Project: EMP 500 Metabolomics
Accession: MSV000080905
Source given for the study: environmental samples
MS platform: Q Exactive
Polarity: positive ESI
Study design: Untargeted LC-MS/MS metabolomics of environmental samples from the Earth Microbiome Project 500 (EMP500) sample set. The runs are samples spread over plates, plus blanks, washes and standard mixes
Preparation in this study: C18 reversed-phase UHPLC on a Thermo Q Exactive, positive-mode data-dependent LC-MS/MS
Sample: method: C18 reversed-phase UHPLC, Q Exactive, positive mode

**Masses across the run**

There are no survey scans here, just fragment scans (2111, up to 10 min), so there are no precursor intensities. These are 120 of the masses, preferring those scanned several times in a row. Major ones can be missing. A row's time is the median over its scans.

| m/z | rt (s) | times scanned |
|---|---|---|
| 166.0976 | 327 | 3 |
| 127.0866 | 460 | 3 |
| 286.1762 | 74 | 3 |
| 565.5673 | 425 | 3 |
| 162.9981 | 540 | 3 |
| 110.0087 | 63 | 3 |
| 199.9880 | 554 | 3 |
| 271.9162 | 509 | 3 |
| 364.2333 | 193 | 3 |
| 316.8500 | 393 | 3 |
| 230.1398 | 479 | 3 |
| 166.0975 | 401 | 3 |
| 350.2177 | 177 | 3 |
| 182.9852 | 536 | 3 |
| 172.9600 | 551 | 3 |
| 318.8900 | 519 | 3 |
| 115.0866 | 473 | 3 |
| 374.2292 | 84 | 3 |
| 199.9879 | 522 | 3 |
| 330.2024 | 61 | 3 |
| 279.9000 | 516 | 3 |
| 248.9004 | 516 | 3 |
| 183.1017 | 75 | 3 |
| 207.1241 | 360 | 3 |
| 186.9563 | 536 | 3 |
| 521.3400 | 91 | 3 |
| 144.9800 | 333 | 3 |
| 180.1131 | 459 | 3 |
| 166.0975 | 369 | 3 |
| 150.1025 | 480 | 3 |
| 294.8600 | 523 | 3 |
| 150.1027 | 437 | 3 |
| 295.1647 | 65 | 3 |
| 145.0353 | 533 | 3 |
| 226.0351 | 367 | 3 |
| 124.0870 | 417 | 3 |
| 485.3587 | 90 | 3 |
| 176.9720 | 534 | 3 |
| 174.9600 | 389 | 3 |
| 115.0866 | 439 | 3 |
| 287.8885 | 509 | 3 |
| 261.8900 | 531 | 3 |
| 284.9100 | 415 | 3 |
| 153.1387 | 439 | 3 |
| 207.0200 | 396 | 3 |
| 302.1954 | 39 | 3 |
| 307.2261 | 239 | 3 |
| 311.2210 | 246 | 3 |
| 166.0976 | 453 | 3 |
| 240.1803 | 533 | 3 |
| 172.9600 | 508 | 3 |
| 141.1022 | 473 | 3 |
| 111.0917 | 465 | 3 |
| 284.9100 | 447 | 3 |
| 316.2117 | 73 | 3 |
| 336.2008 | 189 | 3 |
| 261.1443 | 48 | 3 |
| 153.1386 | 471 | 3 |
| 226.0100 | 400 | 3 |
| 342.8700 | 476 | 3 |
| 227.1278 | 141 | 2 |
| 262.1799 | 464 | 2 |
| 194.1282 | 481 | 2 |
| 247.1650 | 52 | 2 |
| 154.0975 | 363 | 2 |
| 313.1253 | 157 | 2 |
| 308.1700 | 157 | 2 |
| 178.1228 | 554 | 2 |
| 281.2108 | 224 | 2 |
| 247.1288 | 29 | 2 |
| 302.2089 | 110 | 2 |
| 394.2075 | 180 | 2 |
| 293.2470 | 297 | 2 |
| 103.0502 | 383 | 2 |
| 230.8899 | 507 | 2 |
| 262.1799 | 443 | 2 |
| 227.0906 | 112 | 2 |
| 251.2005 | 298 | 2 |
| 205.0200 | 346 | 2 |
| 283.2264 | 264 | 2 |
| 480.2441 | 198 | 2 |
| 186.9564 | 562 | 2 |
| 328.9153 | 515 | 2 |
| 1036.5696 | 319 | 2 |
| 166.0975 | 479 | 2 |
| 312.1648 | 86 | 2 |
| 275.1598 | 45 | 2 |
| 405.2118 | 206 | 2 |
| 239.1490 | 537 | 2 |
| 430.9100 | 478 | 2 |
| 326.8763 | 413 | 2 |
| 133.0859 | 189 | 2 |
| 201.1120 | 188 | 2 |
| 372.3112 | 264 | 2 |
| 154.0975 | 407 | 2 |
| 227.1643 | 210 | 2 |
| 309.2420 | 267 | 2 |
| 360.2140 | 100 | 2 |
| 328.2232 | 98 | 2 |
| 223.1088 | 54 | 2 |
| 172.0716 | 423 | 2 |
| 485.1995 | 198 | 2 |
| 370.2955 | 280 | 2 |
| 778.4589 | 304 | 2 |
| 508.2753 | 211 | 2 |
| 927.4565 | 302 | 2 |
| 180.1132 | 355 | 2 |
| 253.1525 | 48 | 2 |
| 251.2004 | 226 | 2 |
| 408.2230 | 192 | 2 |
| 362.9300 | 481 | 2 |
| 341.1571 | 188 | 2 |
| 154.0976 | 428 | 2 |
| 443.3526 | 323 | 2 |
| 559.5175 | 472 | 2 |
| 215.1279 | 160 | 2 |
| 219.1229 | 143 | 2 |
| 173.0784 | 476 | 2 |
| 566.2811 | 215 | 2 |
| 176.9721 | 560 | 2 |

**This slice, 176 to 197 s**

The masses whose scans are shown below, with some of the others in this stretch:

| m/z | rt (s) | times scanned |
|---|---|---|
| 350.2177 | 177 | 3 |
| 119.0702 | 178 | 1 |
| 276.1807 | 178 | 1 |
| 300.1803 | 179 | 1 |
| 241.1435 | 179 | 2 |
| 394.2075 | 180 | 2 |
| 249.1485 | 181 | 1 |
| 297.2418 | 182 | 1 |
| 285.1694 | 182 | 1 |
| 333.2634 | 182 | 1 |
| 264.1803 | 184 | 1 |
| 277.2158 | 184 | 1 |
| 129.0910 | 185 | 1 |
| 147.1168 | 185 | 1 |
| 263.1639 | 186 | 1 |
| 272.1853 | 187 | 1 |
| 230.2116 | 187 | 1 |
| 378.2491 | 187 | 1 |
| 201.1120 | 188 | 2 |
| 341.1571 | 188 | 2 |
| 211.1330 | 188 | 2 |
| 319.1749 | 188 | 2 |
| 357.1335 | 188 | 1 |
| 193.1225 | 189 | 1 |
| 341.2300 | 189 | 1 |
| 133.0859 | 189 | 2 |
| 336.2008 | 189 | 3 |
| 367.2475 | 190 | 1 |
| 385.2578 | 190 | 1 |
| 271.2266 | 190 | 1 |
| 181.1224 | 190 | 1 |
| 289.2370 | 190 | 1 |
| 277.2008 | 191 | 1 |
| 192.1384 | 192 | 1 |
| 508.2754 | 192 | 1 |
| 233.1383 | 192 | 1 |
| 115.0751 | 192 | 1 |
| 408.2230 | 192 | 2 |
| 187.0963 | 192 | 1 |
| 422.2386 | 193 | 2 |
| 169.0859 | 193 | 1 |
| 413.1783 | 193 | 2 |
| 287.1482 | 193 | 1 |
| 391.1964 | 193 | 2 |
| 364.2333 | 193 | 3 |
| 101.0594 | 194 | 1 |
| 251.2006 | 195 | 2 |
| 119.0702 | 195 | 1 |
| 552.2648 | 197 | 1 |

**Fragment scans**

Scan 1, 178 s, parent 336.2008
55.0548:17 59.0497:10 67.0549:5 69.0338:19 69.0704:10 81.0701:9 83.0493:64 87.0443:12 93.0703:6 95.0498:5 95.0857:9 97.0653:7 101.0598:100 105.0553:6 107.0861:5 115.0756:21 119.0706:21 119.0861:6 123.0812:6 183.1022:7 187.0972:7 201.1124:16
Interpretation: C15H30NO7+; most likely C15H26O7 as [M+NH4]+. No structure assigned.
Peaks: 55.0548 C4H7+ | 59.0497 C3H7O+ | 67.0549 C5H7+ | 69.0338 C4H5O+ | 69.0704 C5H9+ | 81.0701 C6H9+ | 83.0493 C5H7O+ | 87.0443 C4H7O2+ | 93.0703 C7H9+ | 95.0498 C6H7O+ | 95.0857 C7H11+ | 97.0653 C6H9O+ | 101.0598 C5H9O2+ | 105.0553 C4H9O3+ | 107.0861 C8H11+ | 115.0756 C6H11O2+ | 119.0706 C5H11O3+ | 119.0861 C9H11+ | 123.0812 C8H11O+ | 183.1022 C10H15O3+ | 187.0972 C9H15O4+ | 201.1124 C10H17O4+

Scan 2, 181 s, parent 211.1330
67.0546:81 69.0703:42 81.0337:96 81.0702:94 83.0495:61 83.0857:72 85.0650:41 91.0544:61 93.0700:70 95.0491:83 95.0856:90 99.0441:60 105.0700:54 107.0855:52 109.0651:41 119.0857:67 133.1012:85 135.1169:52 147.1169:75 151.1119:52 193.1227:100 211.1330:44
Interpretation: The ion is C12H19O3+.
Peaks: 67.0546 C5H7+ | 69.0703 C5H9+ | 81.0337 C5H5O+ | 81.0702 C6H9+ | 83.0495 C5H7O+ | 83.0857 C6H11+ | 85.0650 C5H9O+ | 91.0544 C7H7+ | 93.0700 C7H9+ | 95.0491 C6H7O+ | 95.0856 C7H11+ | 99.0441 C5H7O2+ | 105.0700 C8H9+ | 107.0855 C8H11+ | 109.0651 C7H9O+ | 119.0857 C9H11+ | 133.1012 C10H13+ | 135.1169 C10H15+ | 147.1169 C11H15+ | 151.1119 C10H15O+ | 193.1227 C12H17O2+ | 211.1330 precursor

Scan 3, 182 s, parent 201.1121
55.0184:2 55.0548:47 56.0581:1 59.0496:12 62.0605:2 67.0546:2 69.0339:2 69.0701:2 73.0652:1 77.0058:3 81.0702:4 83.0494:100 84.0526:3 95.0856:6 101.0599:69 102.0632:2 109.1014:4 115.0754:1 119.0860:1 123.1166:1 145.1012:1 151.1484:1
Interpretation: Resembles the [M+H]+ spectrum of 3,4-dimethoxy-5-hydroxybenzaldehyde (COC(=CO)C(=CCC=O)OC, m/z 173.0808); the precursor differs by +C2H4. So [M+H]+ of C10H16O4. Treat the relationship as a lead only.
Peaks: 55.0548 C4H7+ | 59.0496 C3H7O+ | 69.0339 C4H5O+ | 73.0652 C4H9O+ | 83.0494 C5H7O+ | 101.0599 C5H9O2+ | 115.0754 C6H11O2+

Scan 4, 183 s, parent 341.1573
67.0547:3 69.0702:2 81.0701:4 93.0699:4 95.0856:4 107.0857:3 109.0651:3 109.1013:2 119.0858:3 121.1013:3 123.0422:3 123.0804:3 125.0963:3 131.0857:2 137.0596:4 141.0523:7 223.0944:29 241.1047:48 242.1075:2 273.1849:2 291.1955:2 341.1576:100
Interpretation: Elutes with scan 1, and together they fit one molecule, C15H26O7, as [M+NH4]+ there and [M+Na]+ here. The ion is then C15H26NaO7+.
Peaks: 67.0547 C5H7+ | 69.0702 C5H9+ | 81.0701 C6H9+ | 93.0699 C7H9+ | 95.0856 C7H11+ | 107.0857 C8H11+ | 109.0651 C7H9O+ | 109.1013 C8H13+ | 119.0858 C9H11+ | 121.1013 C9H13+ | 123.0422 C5H8NaO2+ | 123.0804 C8H11O+ | 125.0963 C8H13O+ | 131.0857 C10H11+ | 137.0596 C8H9O2+ | 141.0523 C5H10NaO3+ | 223.0944 C10H16NaO4+ | 241.1047 C10H18NaO5+ | 341.1576 precursor

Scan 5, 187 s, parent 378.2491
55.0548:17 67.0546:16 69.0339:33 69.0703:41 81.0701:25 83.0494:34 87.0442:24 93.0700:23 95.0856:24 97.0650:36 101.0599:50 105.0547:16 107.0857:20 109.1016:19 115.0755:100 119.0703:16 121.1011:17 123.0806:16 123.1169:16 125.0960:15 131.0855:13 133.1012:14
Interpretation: C18H36NO7+; most likely C18H32O7 as [M+NH4]+. No structure assigned.
Peaks: 55.0548 C4H7+ | 67.0546 C5H7+ | 69.0339 C4H5O+ | 69.0703 C5H9+ | 81.0701 C6H9+ | 83.0494 C5H7O+ | 87.0442 C4H7O2+ | 93.0700 C7H9+ | 95.0856 C7H11+ | 97.0650 C6H9O+ | 101.0599 C5H9O2+ | 105.0547 C4H9O3+ | 107.0857 C8H11+ | 109.1016 C8H13+ | 115.0755 C6H11O2+ | 119.0703 C5H11O3+ | 121.1011 C9H13+ | 123.0806 C8H11O+ | 123.1169 C9H15+ | 125.0960 C8H13O+ | 131.0855 C10H11+ | 133.1012 C10H13+

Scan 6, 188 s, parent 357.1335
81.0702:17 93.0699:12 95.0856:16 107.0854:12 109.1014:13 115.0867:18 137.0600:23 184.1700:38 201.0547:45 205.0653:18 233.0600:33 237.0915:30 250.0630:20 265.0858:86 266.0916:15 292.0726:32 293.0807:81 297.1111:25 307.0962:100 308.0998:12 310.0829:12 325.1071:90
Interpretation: C20H21O6+; most likely C20H20O6 as [M+H]+. No structure assigned. Likely class: Stilbenes.
Peaks: 81.0702 C6H9+ | 93.0699 C7H9+ | 95.0856 C7H11+ | 107.0854 C8H11+ | 109.1014 C8H13+ | 137.0600 C8H9O2+ | 201.0547 C12H9O3+ | 205.0653 C15H9O+ | 237.0915 C16H13O2+ | 250.0630 C16H10O3+• | 265.0858 C17H13O3+ | 292.0726 C18H12O4+• | 293.0807 C18H13O4+ | 297.1111 C18H17O4+ | 307.0962 C19H15O4+ | 310.0829 C18H14O5+• | 325.1071 C19H17O5+

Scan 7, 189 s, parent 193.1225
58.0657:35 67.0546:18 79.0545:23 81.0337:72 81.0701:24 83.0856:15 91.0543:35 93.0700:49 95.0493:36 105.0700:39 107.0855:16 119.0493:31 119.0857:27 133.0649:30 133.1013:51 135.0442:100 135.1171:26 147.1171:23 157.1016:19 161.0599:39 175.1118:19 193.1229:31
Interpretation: The ion is C12H17O2+.
Peaks: 67.0546 C5H7+ | 79.0545 C6H7+ | 81.0337 C5H5O+ | 81.0701 C6H9+ | 83.0856 C6H11+ | 91.0543 C7H7+ | 93.0700 C7H9+ | 95.0493 C6H7O+ | 105.0700 C8H9+ | 107.0855 C8H11+ | 119.0493 C8H7O+ | 119.0857 C9H11+ | 133.0649 C9H9O+ | 133.1013 C10H13+ | 135.0442 C8H7O2+ | 135.1171 C10H15+ | 147.1171 C11H15+ | 157.1016 C12H13+ | 175.1118 C12H15O+ | 193.1229 precursor

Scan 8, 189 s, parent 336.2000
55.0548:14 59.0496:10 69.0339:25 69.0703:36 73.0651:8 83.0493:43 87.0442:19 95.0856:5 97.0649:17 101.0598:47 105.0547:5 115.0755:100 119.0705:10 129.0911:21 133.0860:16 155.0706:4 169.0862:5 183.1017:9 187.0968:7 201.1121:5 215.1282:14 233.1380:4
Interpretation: C15H30NO7+; most likely C15H26O7 as [M+NH4]+. No structure assigned.
Peaks: 55.0548 C4H7+ | 59.0496 C3H7O+ | 69.0339 C4H5O+ | 69.0703 C5H9+ | 73.0651 C4H9O+ | 83.0493 C5H7O+ | 87.0442 C4H7O2+ | 95.0856 C7H11+ | 97.0649 C6H9O+ | 101.0598 C5H9O2+ | 105.0547 C4H9O3+ | 115.0755 C6H11O2+ | 119.0705 C5H11O3+ | 129.0911 C7H13O2+ | 133.0860 C6H13O3+ | 155.0706 C8H11O3+ | 169.0862 C9H13O3+ | 183.1017 C10H15O3+ | 187.0968 C9H15O4+ | 201.1121 C10H17O4+ | 215.1282 C11H19O4+ | 233.1380 C11H21O5+

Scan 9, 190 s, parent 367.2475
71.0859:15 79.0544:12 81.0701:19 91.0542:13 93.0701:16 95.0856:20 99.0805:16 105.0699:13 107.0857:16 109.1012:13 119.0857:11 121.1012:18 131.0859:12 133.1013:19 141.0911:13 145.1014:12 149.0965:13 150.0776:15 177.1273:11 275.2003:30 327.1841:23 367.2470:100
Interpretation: The ion is C21H35O5+.
Peaks: 71.0859 C5H11+ | 79.0544 C6H7+ | 81.0701 C6H9+ | 91.0542 C7H7+ | 93.0701 C7H9+ | 95.0856 C7H11+ | 99.0805 C6H11O+ | 105.0699 C8H9+ | 107.0857 C8H11+ | 109.1012 C8H13+ | 119.0857 C9H11+ | 121.1012 C9H13+ | 131.0859 C10H11+ | 133.1013 C10H13+ | 141.0911 C8H13O2+ | 145.1014 C11H13+ | 149.0965 C10H13O+ | 177.1273 C12H17O+ | 275.2003 C18H27O2+ | 367.2470 precursor

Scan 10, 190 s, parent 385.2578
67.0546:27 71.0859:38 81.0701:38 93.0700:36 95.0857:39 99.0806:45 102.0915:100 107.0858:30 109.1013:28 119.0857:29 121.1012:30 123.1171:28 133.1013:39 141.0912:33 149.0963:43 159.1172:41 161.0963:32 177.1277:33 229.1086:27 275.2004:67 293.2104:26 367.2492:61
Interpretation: Best ion formula, uncertain: C21H37O6+.
Peaks: 67.0546 C5H7+ | 71.0859 C5H11+ | 81.0701 C6H9+ | 93.0700 C7H9+ | 95.0857 C7H11+ | 99.0806 C6H11O+ | 107.0858 C8H11+ | 109.1013 C8H13+ | 119.0857 C9H11+ | 121.1012 C9H13+ | 123.1171 C9H15+ | 133.1013 C10H13+ | 141.0912 C8H13O2+ | 149.0963 C10H13O+ | 159.1172 C12H15+ | 161.0963 C11H13O+ | 177.1277 C12H17O+ | 229.1086 C11H17O5+ | 275.2004 C18H27O2+ | 293.2104 C18H29O3+ | 367.2492 C21H35O5+

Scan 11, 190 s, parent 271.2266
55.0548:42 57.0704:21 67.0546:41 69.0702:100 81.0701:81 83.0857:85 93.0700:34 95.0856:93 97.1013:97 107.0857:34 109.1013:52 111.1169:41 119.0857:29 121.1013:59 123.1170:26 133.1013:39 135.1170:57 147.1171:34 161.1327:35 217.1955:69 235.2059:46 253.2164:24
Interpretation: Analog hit: 16-hydroxypalmitic acid | O=C(O)CCCCCCCCCCCCCCCO | [M+H]+ | delta -2.0157 | -H2. So [M+H]+ of C16H30O3. Reads as two fewer hydrogens (one more ring or double bond). The link is tentative.
Peaks: 55.0548 C4H7+ | 57.0704 C4H9+ | 67.0546 C5H7+ | 69.0702 C5H9+ | 81.0701 C6H9+ | 83.0857 C6H11+ | 93.0700 C7H9+ | 95.0856 C7H11+ | 97.1013 C7H13+ | 107.0857 C8H11+ | 109.1013 C8H13+ | 111.1169 C8H15+ | 119.0857 C9H11+ | 121.1013 C9H13+ | 123.1170 C9H15+ | 133.1013 C10H13+ | 135.1170 C10H15+ | 147.1171 C11H15+ | 217.1955 C16H25+ | 235.2059 C16H27O+ | 253.2164 C16H29O2+

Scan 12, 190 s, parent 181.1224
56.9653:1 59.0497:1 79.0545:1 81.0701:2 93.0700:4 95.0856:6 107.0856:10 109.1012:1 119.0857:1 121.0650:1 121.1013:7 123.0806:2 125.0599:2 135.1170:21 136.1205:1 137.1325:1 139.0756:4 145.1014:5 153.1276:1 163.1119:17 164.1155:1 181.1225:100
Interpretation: Dihydroactinidiolide, C11H16O2, [M+H]+, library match (level 2). SMILES CC1(C)CCCC2(C)OC(=O)C=C12. Class: Organoheterocyclic compounds > Benzofurans.
Peaks: 59.0497 C3H7O+ | 79.0545 C6H7+ | 81.0701 C6H9+ | 93.0700 C7H9+ | 95.0856 C7H11+ | 107.0856 C8H11+ | 109.1012 C8H13+ | 119.0857 C9H11+ | 121.0650 C8H9O+ | 121.1013 C9H13+ | 123.0806 C8H11O+ | 125.0599 C7H9O2+ | 135.1170 C10H15+ | 137.1325 C10H17+ | 139.0756 C8H11O2+ | 145.1014 C11H13+ | 153.1276 C10H17O+ | 163.1119 C11H15O+ | 181.1225 precursor

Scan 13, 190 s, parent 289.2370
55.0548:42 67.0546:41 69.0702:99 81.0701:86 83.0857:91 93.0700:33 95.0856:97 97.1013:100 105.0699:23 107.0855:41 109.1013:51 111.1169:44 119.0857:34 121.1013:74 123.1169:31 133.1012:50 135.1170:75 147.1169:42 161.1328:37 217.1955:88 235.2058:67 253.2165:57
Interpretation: C16H33O4+; most likely C16H32O4 as [M+H]+. No structure assigned. Likely class: Fatty Acyls.
Peaks: 55.0548 C4H7+ | 67.0546 C5H7+ | 69.0702 C5H9+ | 81.0701 C6H9+ | 83.0857 C6H11+ | 93.0700 C7H9+ | 95.0856 C7H11+ | 97.1013 C7H13+ | 105.0699 C8H9+ | 107.0855 C8H11+ | 109.1013 C8H13+ | 111.1169 C8H15+ | 119.0857 C9H11+ | 121.1013 C9H13+ | 123.1169 C9H15+ | 133.1012 C10H13+ | 135.1170 C10H15+ | 147.1169 C11H15+ | 217.1955 C16H25+ | 235.2058 C16H27O+ | 253.2165 C16H29O2+
Candidates for C16H32O4 [M+H]+, with the chance of each: 10,16-dihydroxyhexadecanoic acid, O=C(O)CCCCCCCCC(O)CCCCCCO, p=0.13 | 9,16-dihydroxy-palmitic acid, O=C(O)CCCCCCCC(O)CCCCCCCO, p=0.05 | 11,16-dihydroxyhexadecanoic acid, O=C(O)CCCCCCCCCC(O)CCCCCO, p=0.03 | none of these, p=0.79

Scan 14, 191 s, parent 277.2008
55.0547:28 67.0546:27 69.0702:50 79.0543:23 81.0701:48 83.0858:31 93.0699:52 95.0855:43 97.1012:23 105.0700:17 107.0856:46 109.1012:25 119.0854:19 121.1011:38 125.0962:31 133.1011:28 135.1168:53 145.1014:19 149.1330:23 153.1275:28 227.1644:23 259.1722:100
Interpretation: C14H29O5+; most likely C14H28O5 as [M+H]+. No structure assigned.
Peaks: 55.0547 C4H7+ | 67.0546 C5H7+ | 69.0702 C5H9+ | 79.0543 C6H7+ | 81.0701 C6H9+ | 83.0858 C6H11+ | 93.0699 C7H9+ | 95.0855 C7H11+ | 97.1012 C7H13+ | 105.0700 C8H9+ | 107.0856 C8H11+ | 109.1012 C8H13+ | 119.0854 C9H11+ | 121.1011 C9H13+ | 125.0962 C8H13O+ | 133.1011 C10H13+ | 135.1168 C10H15+ | 145.1014 C11H13+ | 149.1330 C11H17+ | 227.1644 C13H23O3+

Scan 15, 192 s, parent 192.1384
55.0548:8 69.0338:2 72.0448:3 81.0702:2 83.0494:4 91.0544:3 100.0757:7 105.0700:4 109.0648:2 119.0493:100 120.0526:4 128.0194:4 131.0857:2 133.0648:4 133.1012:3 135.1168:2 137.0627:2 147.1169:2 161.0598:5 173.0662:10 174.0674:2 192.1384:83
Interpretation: The ion is C12H18NO+. Likely class: Benzene and substituted derivatives.
Peaks: 55.0548 C4H7+ | 100.0757 C5H10NO+ | 119.0493 C8H7O+ | 133.0648 C9H9O+ | 192.1384 precursor

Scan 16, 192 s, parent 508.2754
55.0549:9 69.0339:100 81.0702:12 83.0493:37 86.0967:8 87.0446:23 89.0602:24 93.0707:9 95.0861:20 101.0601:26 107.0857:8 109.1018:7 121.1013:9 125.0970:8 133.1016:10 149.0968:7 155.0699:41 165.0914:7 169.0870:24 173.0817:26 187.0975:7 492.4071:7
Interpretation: C23H42NO11+; most likely C23H38O11 as [M+NH4]+. No structure assigned. Likely class: Carboxylic acids and derivatives.
Peaks: 55.0549 C4H7+ | 69.0339 C4H5O+ | 81.0702 C6H9+ | 83.0493 C5H7O+ | 87.0446 C4H7O2+ | 89.0602 C4H9O2+ | 93.0707 C7H9+ | 95.0861 C7H11+ | 101.0601 C5H9O2+ | 107.0857 C8H11+ | 109.1018 C8H13+ | 121.1013 C9H13+ | 125.0970 C8H13O+ | 133.1016 C10H13+ | 149.0968 C10H13O+ | 155.0699 C8H11O3+ | 165.0914 C10H13O2+ | 169.0870 C9H13O3+ | 173.0817 C8H13O4+ | 187.0975 C9H15O4+

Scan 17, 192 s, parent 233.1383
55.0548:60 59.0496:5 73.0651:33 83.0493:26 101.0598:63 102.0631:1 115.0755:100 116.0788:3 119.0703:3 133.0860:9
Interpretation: Level 3: related to the [M+H]+ ion of Ethylene glycol diglycidyl ether, C(COCC1CO1)OCC1CO1, with +C3H6O (+58.0419 Da). So [M+H]+ of C11H20O5. The formula is firmer than the structure.
Peaks: 55.0548 C4H7+ | 59.0496 C3H7O+ | 73.0651 C4H9O+ | 83.0493 C5H7O+ | 101.0598 C5H9O2+ | 115.0755 C6H11O2+ | 119.0703 C5H11O3+ | 133.0860 C6H13O3+

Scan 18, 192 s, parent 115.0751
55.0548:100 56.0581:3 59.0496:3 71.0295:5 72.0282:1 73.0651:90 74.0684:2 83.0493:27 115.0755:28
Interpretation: The ion is C6H11O2+.
Peaks: 55.0548 C4H7+ | 73.0651 C4H9O+ | 83.0493 C5H7O+ | 115.0755 precursor

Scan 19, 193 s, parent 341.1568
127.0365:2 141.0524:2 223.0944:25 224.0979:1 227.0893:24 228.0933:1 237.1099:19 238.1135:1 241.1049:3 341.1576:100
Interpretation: This mass peaks at the same time as that of scan 1, and together they fit one molecule, C15H26O7, as [M+NH4]+ there and [M+Na]+ here. That would make the ion C15H26NaO7+.
Peaks: 127.0365 C4H8NaO3+ | 141.0524 C5H10NaO3+ | 223.0944 C10H16NaO4+ | 227.0893 C9H16NaO5+ | 237.1099 C11H18NaO4+ | 241.1049 C10H18NaO5+ | 341.1576 precursor

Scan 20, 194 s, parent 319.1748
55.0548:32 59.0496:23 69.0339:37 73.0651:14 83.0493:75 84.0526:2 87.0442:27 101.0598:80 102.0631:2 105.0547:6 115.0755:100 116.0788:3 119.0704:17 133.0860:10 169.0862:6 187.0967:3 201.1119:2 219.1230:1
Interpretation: This mass peaks at the same time as that of scan 1, and the two masses fit one molecule, C15H26O7, as [M+NH4]+ there and [M+H]+ here. The ion is then C15H27O7+.
Peaks: 55.0548 C4H7+ | 59.0496 C3H7O+ | 69.0339 C4H5O+ | 73.0651 C4H9O+ | 83.0493 C5H7O+ | 87.0442 C4H7O2+ | 101.0598 C5H9O2+ | 105.0547 C4H9O3+ | 115.0755 C6H11O2+ | 119.0704 C5H11O3+ | 133.0860 C6H13O3+ | 169.0862 C9H13O3+

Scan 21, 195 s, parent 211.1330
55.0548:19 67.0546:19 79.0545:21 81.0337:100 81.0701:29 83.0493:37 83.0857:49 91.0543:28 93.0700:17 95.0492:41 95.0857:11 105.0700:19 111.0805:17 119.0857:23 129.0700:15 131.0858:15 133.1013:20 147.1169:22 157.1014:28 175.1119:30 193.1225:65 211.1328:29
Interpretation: The ion is C12H19O3+.
Peaks: 55.0548 C4H7+ | 67.0546 C5H7+ | 79.0545 C6H7+ | 81.0337 C5H5O+ | 81.0701 C6H9+ | 83.0493 C5H7O+ | 83.0857 C6H11+ | 91.0543 C7H7+ | 93.0700 C7H9+ | 95.0492 C6H7O+ | 95.0857 C7H11+ | 105.0700 C8H9+ | 111.0805 C7H11O+ | 119.0857 C9H11+ | 129.0700 C10H9+ | 131.0858 C10H11+ | 133.1013 C10H13+ | 147.1169 C11H15+ | 157.1014 C12H13+ | 175.1119 C12H15O+ | 193.1225 C12H17O2+ | 211.1328 precursor

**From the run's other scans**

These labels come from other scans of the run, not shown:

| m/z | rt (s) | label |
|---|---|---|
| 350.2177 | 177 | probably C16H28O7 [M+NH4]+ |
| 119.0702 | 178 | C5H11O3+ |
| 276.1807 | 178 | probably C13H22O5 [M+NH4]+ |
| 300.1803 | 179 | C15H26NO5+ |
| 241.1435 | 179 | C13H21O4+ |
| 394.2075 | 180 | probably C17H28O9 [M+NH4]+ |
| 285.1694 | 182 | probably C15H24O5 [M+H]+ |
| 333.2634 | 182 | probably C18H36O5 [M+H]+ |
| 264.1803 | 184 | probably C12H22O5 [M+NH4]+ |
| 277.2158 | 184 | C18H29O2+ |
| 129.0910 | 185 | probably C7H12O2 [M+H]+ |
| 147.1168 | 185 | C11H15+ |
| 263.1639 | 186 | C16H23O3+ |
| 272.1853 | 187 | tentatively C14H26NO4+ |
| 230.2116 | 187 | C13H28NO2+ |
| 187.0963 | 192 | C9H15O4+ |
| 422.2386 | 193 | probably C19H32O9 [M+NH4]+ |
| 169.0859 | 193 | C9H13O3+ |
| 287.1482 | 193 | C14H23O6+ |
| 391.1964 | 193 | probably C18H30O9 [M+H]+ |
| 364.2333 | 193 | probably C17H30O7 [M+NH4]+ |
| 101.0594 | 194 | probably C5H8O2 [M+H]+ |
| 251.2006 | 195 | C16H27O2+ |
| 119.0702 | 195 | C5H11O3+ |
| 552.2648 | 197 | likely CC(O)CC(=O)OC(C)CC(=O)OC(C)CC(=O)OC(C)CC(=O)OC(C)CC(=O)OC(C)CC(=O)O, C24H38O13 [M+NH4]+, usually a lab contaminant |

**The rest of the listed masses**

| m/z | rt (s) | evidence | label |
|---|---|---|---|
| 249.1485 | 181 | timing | probably [M+H-2H2O]+ of the molecule that gives 285.1694 (C15H24O5) |
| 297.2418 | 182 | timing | probably [M+H-2H2O]+ of the molecule that gives 333.2634 (C18H36O5) |
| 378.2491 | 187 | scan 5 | probably C18H32O7 [M+NH4]+ |
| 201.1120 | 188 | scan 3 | probably C10H16O4 [M+H]+ |
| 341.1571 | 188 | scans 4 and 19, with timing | probably [M+Na]+ of the molecule that gives 319.1749 (C15H26O7) |
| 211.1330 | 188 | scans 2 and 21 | C12H19O3+ |
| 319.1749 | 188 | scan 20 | probably C15H26O7 [M+H]+ |
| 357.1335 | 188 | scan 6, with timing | probably C20H20O6 [M+H]+, though it may just be [M+K]+ of the molecule that gives 319.1749 (C15H26O7) |
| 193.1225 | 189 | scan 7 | C12H17O2+ |
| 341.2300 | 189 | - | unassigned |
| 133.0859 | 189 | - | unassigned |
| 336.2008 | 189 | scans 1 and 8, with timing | probably [M+NH4]+ of the molecule that gives 319.1749 (C15H26O7) |
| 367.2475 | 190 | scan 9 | C21H35O5+ |
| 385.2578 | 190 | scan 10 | tentatively C21H37O6+ |
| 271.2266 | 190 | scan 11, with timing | probably [M+H-H2O]+ of the molecule that gives 289.2370 (C16H32O4) |
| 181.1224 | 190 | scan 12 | putatively Dihydroactinidiolide, C11H16O2 [M+H]+ |
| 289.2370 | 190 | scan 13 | probably C16H32O4 [M+H]+ |
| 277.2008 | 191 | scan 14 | probably C14H28O5 [M+H]+ |
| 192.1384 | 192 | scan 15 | C12H18NO+ |
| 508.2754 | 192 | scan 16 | probably C23H38O11 [M+NH4]+ |
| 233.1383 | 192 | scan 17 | probably C11H20O5 [M+H]+ |
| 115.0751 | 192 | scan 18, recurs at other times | C6H11O2+ (perhaps background, or a peak's tail) |
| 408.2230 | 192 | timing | probably [M+NH4]+ of the molecule that gives 391.1964 (C18H30O9) |
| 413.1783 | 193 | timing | probably [M+Na]+ of the molecule that gives 391.1964 (C18H30O9) |

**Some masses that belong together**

- At 182 s, 2 masses probably come from one molecule, C15H24O5: 285.1694 [M+H]+ and 249.1485 [M+H-2H2O]+.
- At 182 s, 2 masses probably come from one molecule, C18H36O5: 333.2634 [M+H]+ and 297.2418 [M+H-2H2O]+.
- At 188 s, 3 masses probably come from one molecule, C15H26O7: 319.1749 [M+H]+, 341.1571 [M+Na]+ and 336.2008 [M+NH4]+.
- At 190 s, 2 masses probably come from one molecule, C16H32O4: 289.2370 [M+H]+ and 271.2266 [M+H-H2O]+.
- At 193 s, 3 masses probably come from one molecule, C18H30O9: 391.1964 [M+H]+, 413.1783 [M+Na]+ and 408.2230 [M+NH4]+.